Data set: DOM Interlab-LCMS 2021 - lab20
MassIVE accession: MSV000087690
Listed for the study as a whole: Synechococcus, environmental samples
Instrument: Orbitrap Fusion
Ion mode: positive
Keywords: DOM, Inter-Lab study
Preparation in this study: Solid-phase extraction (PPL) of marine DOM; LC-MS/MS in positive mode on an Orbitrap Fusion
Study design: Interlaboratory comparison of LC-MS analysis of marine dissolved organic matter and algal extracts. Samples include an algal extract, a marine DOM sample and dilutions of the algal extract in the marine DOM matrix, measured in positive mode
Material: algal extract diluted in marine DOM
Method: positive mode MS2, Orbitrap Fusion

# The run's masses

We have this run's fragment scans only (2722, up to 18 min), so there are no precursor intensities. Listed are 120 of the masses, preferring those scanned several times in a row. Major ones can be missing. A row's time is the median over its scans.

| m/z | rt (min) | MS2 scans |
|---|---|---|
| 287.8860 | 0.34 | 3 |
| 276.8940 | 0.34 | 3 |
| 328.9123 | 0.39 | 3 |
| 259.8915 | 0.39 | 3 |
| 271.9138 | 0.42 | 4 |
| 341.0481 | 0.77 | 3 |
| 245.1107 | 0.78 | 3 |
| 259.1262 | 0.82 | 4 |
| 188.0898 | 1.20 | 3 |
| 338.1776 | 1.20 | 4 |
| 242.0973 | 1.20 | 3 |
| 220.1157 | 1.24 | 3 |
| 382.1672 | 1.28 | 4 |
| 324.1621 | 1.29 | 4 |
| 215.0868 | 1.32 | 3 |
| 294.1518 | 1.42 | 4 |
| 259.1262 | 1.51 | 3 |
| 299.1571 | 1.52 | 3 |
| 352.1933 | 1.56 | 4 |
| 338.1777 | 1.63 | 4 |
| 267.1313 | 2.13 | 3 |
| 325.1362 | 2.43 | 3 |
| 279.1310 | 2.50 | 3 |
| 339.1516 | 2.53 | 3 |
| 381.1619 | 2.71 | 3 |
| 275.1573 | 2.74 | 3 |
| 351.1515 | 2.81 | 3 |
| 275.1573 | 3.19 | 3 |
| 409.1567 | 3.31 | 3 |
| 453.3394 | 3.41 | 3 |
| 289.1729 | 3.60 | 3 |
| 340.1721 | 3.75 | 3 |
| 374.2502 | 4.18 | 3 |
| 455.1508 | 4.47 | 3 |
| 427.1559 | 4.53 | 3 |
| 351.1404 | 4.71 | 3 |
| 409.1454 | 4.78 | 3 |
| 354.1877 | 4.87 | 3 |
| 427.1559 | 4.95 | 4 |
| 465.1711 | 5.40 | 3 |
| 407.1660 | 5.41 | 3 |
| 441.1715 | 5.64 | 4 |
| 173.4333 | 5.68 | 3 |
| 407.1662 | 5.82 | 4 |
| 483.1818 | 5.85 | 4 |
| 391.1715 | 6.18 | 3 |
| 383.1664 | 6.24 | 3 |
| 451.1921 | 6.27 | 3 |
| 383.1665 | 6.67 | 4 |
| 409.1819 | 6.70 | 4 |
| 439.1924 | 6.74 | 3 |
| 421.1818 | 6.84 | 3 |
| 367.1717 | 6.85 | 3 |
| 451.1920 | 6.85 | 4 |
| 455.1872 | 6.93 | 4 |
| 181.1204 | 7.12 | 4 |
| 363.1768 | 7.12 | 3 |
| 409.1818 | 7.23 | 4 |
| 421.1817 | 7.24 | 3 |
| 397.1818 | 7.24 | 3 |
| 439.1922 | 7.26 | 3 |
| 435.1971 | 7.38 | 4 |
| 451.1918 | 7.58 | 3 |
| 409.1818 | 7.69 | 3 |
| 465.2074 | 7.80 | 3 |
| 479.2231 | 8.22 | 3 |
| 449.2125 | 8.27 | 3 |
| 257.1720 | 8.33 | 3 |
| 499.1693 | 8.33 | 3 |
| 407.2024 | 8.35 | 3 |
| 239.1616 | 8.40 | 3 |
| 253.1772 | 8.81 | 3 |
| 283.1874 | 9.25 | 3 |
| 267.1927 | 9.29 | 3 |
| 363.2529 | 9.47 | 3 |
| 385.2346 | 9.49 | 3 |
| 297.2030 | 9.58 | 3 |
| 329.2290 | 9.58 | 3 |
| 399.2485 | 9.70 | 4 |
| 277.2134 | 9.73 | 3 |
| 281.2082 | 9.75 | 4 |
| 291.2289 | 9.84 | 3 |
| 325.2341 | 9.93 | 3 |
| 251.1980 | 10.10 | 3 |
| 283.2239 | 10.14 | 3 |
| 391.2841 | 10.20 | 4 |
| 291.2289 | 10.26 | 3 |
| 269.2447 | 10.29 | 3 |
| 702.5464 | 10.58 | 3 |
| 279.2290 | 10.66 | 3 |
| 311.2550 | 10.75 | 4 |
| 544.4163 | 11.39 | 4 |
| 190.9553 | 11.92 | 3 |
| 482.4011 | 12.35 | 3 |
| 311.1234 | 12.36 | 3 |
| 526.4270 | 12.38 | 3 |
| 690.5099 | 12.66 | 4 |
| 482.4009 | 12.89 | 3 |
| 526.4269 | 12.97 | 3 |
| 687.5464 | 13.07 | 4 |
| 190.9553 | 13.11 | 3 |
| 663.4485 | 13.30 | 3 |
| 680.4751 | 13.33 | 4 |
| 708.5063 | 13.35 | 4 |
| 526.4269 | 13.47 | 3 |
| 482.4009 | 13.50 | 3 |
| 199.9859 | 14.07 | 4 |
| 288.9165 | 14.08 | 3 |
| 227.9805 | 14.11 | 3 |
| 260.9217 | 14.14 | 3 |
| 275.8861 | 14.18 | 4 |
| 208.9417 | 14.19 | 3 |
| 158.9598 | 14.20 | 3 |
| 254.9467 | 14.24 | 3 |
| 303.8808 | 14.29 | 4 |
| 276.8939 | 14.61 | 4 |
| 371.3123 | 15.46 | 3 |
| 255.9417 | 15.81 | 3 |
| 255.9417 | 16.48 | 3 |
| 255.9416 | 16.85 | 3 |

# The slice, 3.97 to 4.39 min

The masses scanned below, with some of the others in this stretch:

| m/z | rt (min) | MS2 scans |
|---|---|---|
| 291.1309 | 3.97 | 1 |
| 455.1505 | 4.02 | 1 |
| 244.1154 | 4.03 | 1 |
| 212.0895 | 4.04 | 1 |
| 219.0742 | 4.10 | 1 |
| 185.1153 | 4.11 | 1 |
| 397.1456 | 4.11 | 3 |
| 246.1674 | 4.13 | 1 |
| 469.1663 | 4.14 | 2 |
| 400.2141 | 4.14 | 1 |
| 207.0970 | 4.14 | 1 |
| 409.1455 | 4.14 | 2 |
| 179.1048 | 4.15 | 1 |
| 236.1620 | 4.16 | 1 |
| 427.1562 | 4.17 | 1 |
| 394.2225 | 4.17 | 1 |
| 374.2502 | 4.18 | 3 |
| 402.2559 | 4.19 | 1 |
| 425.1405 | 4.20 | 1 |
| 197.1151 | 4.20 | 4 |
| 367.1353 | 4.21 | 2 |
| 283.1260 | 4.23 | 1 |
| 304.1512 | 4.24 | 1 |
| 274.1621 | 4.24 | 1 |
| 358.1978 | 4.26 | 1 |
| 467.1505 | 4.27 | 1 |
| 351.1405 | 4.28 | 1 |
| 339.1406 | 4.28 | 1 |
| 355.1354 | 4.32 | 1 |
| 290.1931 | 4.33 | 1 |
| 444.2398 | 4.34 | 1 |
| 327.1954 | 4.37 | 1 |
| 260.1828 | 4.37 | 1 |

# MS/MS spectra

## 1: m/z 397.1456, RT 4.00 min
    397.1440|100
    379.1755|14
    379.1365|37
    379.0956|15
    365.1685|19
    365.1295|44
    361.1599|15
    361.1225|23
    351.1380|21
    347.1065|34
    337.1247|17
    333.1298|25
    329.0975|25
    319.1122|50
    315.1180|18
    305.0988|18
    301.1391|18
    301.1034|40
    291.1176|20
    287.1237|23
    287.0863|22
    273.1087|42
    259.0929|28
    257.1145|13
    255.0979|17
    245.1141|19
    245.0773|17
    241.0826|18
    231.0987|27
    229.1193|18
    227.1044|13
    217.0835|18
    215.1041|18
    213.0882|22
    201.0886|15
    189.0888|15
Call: Ion C19H25O9+, likely [M+H]+ of C19H24O9; structure open. Confidence 0.94.
Peak assignments:
397.1440: C19H25O9+ (precursor)
337.1247: C17H21O7+
333.1298: C18H21O6+
329.0975: C18H17O6+
315.1180: C18H19O5+
305.0988: C16H17O6+
301.1391: C18H21O4+
301.1034: C17H17O5+
287.1237: C17H19O4+
273.1087: C16H17O4+
259.0929: C15H15O4+
257.1145: C16H17O3+
255.0979: C16H15O3+
245.1141: C15H17O3+
245.0773: C14H13O4+
231.0987: C14H15O3+
229.1193: C15H17O2+
227.1044: C15H15O2+
217.0835: C13H13O3+
215.1041: C14H15O2+
213.0882: C14H13O2+
201.0886: C13H13O2+
189.0888: C12H13O2+

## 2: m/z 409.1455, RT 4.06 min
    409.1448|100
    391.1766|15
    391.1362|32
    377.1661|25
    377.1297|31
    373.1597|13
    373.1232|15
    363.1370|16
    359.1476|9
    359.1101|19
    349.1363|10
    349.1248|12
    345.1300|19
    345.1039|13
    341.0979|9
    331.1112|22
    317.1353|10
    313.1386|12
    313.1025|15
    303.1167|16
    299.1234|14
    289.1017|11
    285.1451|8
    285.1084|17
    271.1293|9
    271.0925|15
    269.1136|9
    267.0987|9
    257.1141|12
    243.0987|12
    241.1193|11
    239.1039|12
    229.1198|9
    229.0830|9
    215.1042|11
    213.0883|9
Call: Ion C20H25O9+, likely [M+H]+ of C20H24O9; structure open. Confidence 0.95.
Peak assignments:
409.1448: C20H25O9+ (precursor)
373.1232: C20H21O7+
349.1248: C18H21O7+
345.1300: C19H21O6+
341.0979: C19H17O6+
317.1353: C18H21O5+
313.1025: C18H17O5+
299.1234: C18H19O4+
285.1451: C18H21O3+
285.1084: C17H17O4+
271.1293: C17H19O3+
271.0925: C16H15O4+
269.1136: C17H17O3+
267.0987: C17H15O3+
257.1141: C16H17O3+
243.0987: C15H15O3+
241.1193: C16H17O2+
239.1039: C16H15O2+
229.1198: C15H17O2+
229.0830: C14H13O3+
215.1042: C14H15O2+
213.0883: C14H13O2+

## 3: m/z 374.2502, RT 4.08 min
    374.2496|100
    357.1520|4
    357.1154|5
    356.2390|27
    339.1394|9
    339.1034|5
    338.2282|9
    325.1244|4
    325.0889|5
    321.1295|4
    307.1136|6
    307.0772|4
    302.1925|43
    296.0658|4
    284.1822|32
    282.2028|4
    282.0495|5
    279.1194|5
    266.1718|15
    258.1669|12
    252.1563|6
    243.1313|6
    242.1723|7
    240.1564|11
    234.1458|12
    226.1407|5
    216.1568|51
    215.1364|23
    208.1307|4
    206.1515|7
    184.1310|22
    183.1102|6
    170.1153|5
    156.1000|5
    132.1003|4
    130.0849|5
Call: Best ion formula, uncertain: C19H36NO6+. Confidence 0.84.
Peak assignments:
374.2496: C19H36NO6+ (precursor)
356.2390: C19H34NO5+
338.2282: C19H32NO4+
302.1925: C15H28NO5+
284.1822: C15H26NO4+
282.2028: C16H28NO3+
258.1669: C13H24NO4+
242.1723: C13H24NO3+
240.1564: C13H22NO3+
226.1407: C12H20NO3+
216.1568: C11H22NO3+
184.1310: C10H18NO2+
170.1153: C9H16NO2+
156.1000: C8H14NO2+
132.1003: C6H14NO2+
130.0849: C6H12NO2+

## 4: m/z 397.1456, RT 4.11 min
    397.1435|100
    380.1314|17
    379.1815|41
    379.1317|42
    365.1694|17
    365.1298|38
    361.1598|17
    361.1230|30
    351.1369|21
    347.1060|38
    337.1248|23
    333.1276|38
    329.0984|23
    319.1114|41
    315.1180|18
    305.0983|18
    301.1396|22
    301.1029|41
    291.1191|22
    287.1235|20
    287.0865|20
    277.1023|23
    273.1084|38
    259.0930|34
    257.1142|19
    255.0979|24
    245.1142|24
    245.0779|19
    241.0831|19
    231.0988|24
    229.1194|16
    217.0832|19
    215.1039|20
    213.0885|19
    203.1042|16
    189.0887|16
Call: Ion C19H25O9+, likely [M+H]+ of C19H24O9; structure open. Confidence 0.95.
Peak assignments:
397.1435: C19H25O9+ (precursor)
361.1230: C19H21O7+
337.1248: C17H21O7+
329.0984: C18H17O6+
315.1180: C18H19O5+
305.0983: C16H17O6+
301.1396: C18H21O4+
301.1029: C17H17O5+
291.1191: C16H19O5+
287.1235: C17H19O4+
273.1084: C16H17O4+
259.0930: C15H15O4+
257.1142: C16H17O3+
255.0979: C16H15O3+
245.1142: C15H17O3+
245.0779: C14H13O4+
231.0988: C14H15O3+
229.1194: C15H17O2+
217.0832: C13H13O3+
215.1039: C14H15O2+
213.0885: C14H13O2+
203.1042: C13H15O2+
189.0887: C12H13O2+

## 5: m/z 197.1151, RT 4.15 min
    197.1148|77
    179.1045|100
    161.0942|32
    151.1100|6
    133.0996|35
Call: [M+H]+ of C11H16O3; best candidate, uncertain: Loliolide, CC1(C)CC(O)CC2(C)OC(=O)C=C12. Confidence 0.60.
Chance of each structure for C11H16O3 [M+H]+:
Loliolide, CC1(C)CC(O)CC2(C)OC(=O)C=C12 (60%)
1-hydroxy-8-methyl-4-oxatricyclo[4.3.1.13,8]undecan-5-one, CC12CC3CC(O)(CC(C1)C(=O)O3)C2 (5%)
4-hydroxy-4,8,8-trimethyl-9-oxabicyclo[4.2.1]non-1-en-3-one, CC1(C)CC2CC(C)(O)C(=O)C=C1O2 (3%)
something else (32%)
Peak assignments:
197.1148: C11H17O3+ (precursor)
179.1045: C11H15O2+
161.0942: C11H13O+
151.1100: C10H15O+
133.0996: C10H13+

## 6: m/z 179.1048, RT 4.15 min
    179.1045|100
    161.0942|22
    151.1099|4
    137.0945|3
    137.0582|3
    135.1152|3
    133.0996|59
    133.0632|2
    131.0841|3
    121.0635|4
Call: Ion formula C11H15O2+; adduct and structure open. Confidence 1.00.
Peak assignments:
179.1045: C11H15O2+ (precursor)
161.0942: C11H13O+
151.1099: C10H15O+
137.0945: C9H13O+
137.0582: C8H9O2+
135.1152: C10H15+
133.0996: C10H13+
133.0632: C9H9O+
131.0841: C10H11+
121.0635: C8H9O+

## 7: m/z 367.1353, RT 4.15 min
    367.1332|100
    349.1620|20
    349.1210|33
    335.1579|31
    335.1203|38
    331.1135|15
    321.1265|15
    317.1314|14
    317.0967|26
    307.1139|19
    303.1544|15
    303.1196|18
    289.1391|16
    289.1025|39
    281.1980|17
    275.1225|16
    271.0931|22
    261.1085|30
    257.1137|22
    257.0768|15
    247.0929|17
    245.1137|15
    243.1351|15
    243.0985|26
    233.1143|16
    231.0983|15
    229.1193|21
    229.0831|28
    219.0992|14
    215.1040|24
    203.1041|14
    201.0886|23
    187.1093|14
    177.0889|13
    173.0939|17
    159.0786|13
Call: Ion C18H23O8+, likely [M+H]+ of C18H22O8; structure open. Confidence 0.94.
Peak assignments:
367.1332: C18H23O8+ (precursor)
331.1135: C18H19O6+
307.1139: C16H19O6+
303.1196: C17H19O5+
289.1391: C17H21O4+
271.0931: C16H15O4+
261.1085: C15H17O4+
257.1137: C16H17O3+
257.0768: C15H13O4+
247.0929: C14H15O4+
245.1137: C15H17O3+
243.1351: C16H19O2+
243.0985: C15H15O3+
233.1143: C14H17O3+
231.0983: C14H15O3+
229.1193: C15H17O2+
229.0831: C14H13O3+
219.0992: C13H15O3+
215.1040: C14H15O2+
203.1041: C13H15O2+
201.0886: C13H13O2+
187.1093: C13H15O+
177.0889: C11H13O2+
173.0939: C12H13O+
159.0786: C11H11O+

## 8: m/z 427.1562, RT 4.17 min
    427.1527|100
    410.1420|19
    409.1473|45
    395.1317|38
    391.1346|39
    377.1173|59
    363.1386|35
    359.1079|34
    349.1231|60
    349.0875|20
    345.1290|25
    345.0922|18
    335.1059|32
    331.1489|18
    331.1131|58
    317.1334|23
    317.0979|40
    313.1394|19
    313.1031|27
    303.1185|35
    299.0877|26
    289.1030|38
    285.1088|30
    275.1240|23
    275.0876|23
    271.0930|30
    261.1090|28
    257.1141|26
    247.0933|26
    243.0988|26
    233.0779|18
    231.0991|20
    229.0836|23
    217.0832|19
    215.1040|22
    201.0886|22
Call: Ion C20H27O10+, likely [M+H]+ of C20H26O10; structure open. Confidence 0.96.
Peak assignments:
427.1527: C20H27O10+ (precursor)
391.1346: C20H23O8+
363.1386: C19H23O7+
359.1079: C19H19O7+
349.1231: C18H21O7+
349.0875: C17H17O8+
345.1290: C19H21O6+
345.0922: C18H17O7+
331.1131: C18H19O6+
317.0979: C17H17O6+
313.1394: C19H21O4+
313.1031: C18H17O5+
303.1185: C17H19O5+
299.0877: C17H15O5+
289.1030: C16H17O5+
285.1088: C17H17O4+
275.1240: C16H19O4+
275.0876: C15H15O5+
261.1090: C15H17O4+
257.1141: C16H17O3+
247.0933: C14H15O4+
243.0988: C15H15O3+
233.0779: C13H13O4+
231.0991: C14H15O3+
229.0836: C14H13O3+
217.0832: C13H13O3+
215.1040: C14H15O2+
201.0886: C13H13O2+

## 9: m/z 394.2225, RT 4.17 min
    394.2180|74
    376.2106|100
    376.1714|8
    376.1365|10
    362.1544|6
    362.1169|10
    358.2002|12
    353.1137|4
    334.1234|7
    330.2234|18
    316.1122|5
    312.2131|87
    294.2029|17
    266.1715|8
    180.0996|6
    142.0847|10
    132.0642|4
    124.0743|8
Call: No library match. Ranked ion formulas (unconfirmed): C18H36NO6S+ 0.69. Top candidate: [M+H]+ of C18H35NO6S. Under C18H36NO6S+: assigned product ions: 376.2106 C18H34NO5S+, 358.2002 C18H32NO4S+, 330.2234 C17H32NO5+, 312.2131 C17H30NO4+, 294.2029 C17H28NO3+, 266.1715 C15H24NO3+, 180.0996 C10H14NO2+, 142.0847 C7H12NO2+, 132.0642 C5H10NO3+, 124.0743 C7H10NO+. Precursor loses H2O to 376.2106, 2 H2O to 358.2002.

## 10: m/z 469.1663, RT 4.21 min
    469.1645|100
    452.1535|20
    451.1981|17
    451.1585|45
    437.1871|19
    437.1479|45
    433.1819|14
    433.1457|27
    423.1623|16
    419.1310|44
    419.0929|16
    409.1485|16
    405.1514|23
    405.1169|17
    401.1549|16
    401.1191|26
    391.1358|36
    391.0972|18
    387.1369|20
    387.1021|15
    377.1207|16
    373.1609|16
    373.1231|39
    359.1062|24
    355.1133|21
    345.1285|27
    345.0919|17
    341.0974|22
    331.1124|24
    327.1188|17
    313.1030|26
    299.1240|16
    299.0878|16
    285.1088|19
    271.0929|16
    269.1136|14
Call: Best ion formula, uncertain: C22H29O11+.

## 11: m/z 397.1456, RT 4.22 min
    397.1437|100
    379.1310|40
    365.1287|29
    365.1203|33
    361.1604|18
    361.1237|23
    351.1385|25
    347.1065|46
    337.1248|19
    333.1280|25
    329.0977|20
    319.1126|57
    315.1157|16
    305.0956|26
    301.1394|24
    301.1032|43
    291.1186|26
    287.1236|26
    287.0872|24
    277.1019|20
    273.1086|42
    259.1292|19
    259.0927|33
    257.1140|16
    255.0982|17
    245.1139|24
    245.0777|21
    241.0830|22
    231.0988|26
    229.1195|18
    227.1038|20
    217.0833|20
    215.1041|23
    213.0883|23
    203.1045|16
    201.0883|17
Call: Ion C19H25O9+, likely [M+H]+ of C19H24O9; structure open. Confidence 0.96.
Peak assignments:
397.1437: C19H25O9+ (precursor)
361.1237: C19H21O7+
337.1248: C17H21O7+
329.0977: C18H17O6+
301.1394: C18H21O4+
301.1032: C17H17O5+
291.1186: C16H19O5+
287.1236: C17H19O4+
287.0872: C16H15O5+
273.1086: C16H17O4+
259.1292: C16H19O3+
259.0927: C15H15O4+
257.1140: C16H17O3+
255.0982: C16H15O3+
245.1139: C15H17O3+
245.0777: C14H13O4+
231.0988: C14H15O3+
229.1195: C15H17O2+
227.1038: C15H15O2+
217.0833: C13H13O3+
215.1041: C14H15O2+
213.0883: C14H13O2+
203.1045: C13H15O2+
201.0883: C13H13O2+

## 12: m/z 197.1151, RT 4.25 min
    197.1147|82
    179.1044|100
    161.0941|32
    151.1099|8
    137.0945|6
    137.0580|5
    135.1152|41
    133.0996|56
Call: [M+H]+ of C11H16O3, probably Loliolide, CC1(C)CC(O)CC2(C)OC(=O)C=C12. Confidence 0.82.
Chance of each structure for C11H16O3 [M+H]+:
Loliolide, CC1(C)CC(O)CC2(C)OC(=O)C=C12 (82%)
something else (18%)
Peak assignments:
197.1147: C11H17O3+ (precursor)
179.1044: C11H15O2+
161.0941: C11H13O+
151.1099: C10H15O+
137.0945: C9H13O+
137.0580: C8H9O2+
135.1152: C10H15+
133.0996: C10H13+

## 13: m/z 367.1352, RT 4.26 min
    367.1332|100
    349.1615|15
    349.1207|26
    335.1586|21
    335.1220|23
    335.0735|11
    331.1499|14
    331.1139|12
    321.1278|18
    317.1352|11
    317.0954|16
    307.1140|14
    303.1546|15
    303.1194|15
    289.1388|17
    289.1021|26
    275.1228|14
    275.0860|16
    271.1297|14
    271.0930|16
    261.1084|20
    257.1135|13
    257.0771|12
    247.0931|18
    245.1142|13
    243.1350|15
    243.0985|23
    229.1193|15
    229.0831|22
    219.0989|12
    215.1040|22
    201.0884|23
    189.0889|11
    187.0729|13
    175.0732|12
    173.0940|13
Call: Ion C18H23O8+, likely [M+H]+ of C18H22O8; structure open. Confidence 0.92.
Peak assignments:
367.1332: C18H23O8+ (precursor)
331.1139: C18H19O6+
307.1140: C16H19O6+
303.1194: C17H19O5+
271.1297: C17H19O3+
271.0930: C16H15O4+
261.1084: C15H17O4+
257.1135: C16H17O3+
257.0771: C15H13O4+
247.0931: C14H15O4+
245.1142: C15H17O3+
243.1350: C16H19O2+
243.0985: C15H15O3+
229.1193: C15H17O2+
229.0831: C14H13O3+
219.0989: C13H15O3+
215.1040: C14H15O2+
201.0884: C13H13O2+
189.0889: C12H13O2+
187.0729: C12H11O2+
175.0732: C11H11O2+
173.0940: C12H13O+

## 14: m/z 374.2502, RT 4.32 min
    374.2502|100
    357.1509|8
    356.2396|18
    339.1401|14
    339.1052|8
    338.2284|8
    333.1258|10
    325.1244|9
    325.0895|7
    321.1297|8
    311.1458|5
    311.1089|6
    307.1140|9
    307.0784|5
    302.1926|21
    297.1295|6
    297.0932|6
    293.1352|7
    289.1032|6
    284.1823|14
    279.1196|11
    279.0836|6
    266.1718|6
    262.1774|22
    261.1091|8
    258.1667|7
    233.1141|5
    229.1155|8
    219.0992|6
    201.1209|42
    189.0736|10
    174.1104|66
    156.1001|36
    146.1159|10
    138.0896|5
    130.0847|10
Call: Best ion formula, uncertain: C19H36NO6+. This scan alone may not settle the call. Confidence 0.81.
Peak assignments:
374.2502: C19H36NO6+ (precursor)
356.2396: C19H34NO5+
338.2284: C19H32NO4+
302.1926: C15H28NO5+
284.1823: C15H26NO4+
262.1774: C16H24NO2+
258.1667: C13H24NO4+
189.0736: C8H13O5+
174.1104: C8H16NO3+
156.1001: C8H14NO2+
146.1159: C7H16NO2+
138.0896: C8H12NO+
130.0847: C6H12NO2+

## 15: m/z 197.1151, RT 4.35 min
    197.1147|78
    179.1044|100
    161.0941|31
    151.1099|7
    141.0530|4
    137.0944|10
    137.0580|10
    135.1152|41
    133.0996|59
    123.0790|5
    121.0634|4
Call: [M+H]+ of C11H16O3, probably Loliolide, CC1(C)CC(O)CC2(C)OC(=O)C=C12. Confidence 0.81.
Chance of each structure for C11H16O3 [M+H]+:
Loliolide, CC1(C)CC(O)CC2(C)OC(=O)C=C12 (81%)
something else (19%)
Peak assignments:
197.1147: C11H17O3+ (precursor)
179.1044: C11H15O2+
161.0941: C11H13O+
151.1099: C10H15O+
141.0530: C7H9O3+
137.0944: C9H13O+
137.0580: C8H9O2+
135.1152: C10H15+
133.0996: C10H13+
123.0790: C8H11O+
121.0634: C8H9O+

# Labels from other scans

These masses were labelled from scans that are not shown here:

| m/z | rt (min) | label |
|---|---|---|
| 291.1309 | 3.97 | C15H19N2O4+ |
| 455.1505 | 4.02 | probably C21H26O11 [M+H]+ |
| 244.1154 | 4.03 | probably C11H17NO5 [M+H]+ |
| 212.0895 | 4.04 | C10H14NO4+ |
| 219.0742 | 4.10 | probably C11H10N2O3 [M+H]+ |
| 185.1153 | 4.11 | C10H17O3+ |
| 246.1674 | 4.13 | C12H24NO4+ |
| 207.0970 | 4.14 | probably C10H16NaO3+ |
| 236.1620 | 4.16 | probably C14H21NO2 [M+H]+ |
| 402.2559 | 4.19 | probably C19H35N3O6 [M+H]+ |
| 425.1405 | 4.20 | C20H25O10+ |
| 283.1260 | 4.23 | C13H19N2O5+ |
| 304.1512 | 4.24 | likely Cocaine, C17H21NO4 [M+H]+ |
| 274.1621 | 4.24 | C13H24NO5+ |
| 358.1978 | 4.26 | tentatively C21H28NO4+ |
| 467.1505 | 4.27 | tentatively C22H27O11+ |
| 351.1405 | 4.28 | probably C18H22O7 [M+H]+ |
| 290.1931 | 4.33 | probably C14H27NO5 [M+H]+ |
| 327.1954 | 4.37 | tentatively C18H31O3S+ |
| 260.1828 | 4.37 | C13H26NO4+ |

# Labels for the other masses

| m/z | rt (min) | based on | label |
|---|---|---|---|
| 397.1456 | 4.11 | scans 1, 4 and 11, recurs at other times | probably C19H24O9 [M+H]+ (perhaps background, or a peak's tail) |
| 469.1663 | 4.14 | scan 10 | tentatively C22H29O11+ |
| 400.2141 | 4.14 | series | probably a PEG-type polymer or detergent, one of a series 44.026 Da apart in neutral mass |
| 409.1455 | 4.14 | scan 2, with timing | probably [M+H-H2O]+ of the molecule that gives 427.1562 (C20H26O10) |
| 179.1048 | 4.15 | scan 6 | C11H15O2+ |
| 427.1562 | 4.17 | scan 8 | probably C20H26O10 [M+H]+ |
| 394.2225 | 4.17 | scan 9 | not assigned |
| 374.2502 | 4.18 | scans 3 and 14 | tentatively C19H36NO6+ |
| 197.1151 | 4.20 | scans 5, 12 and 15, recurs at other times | likely Loliolide, C11H16O3 [M+H]+ (perhaps background, or a peak's tail) |
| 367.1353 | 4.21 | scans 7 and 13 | probably C18H22O8 [M+H]+ |
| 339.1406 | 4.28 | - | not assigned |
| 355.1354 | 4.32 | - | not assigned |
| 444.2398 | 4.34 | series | probably a PEG-type polymer or detergent, one of a series 44.026 Da apart in neutral mass |

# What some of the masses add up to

- At 4.17 min, 2 masses probably come from one molecule, C20H26O10: 427.1562 [M+H]+ and 409.1455 [M+H-H2O]+.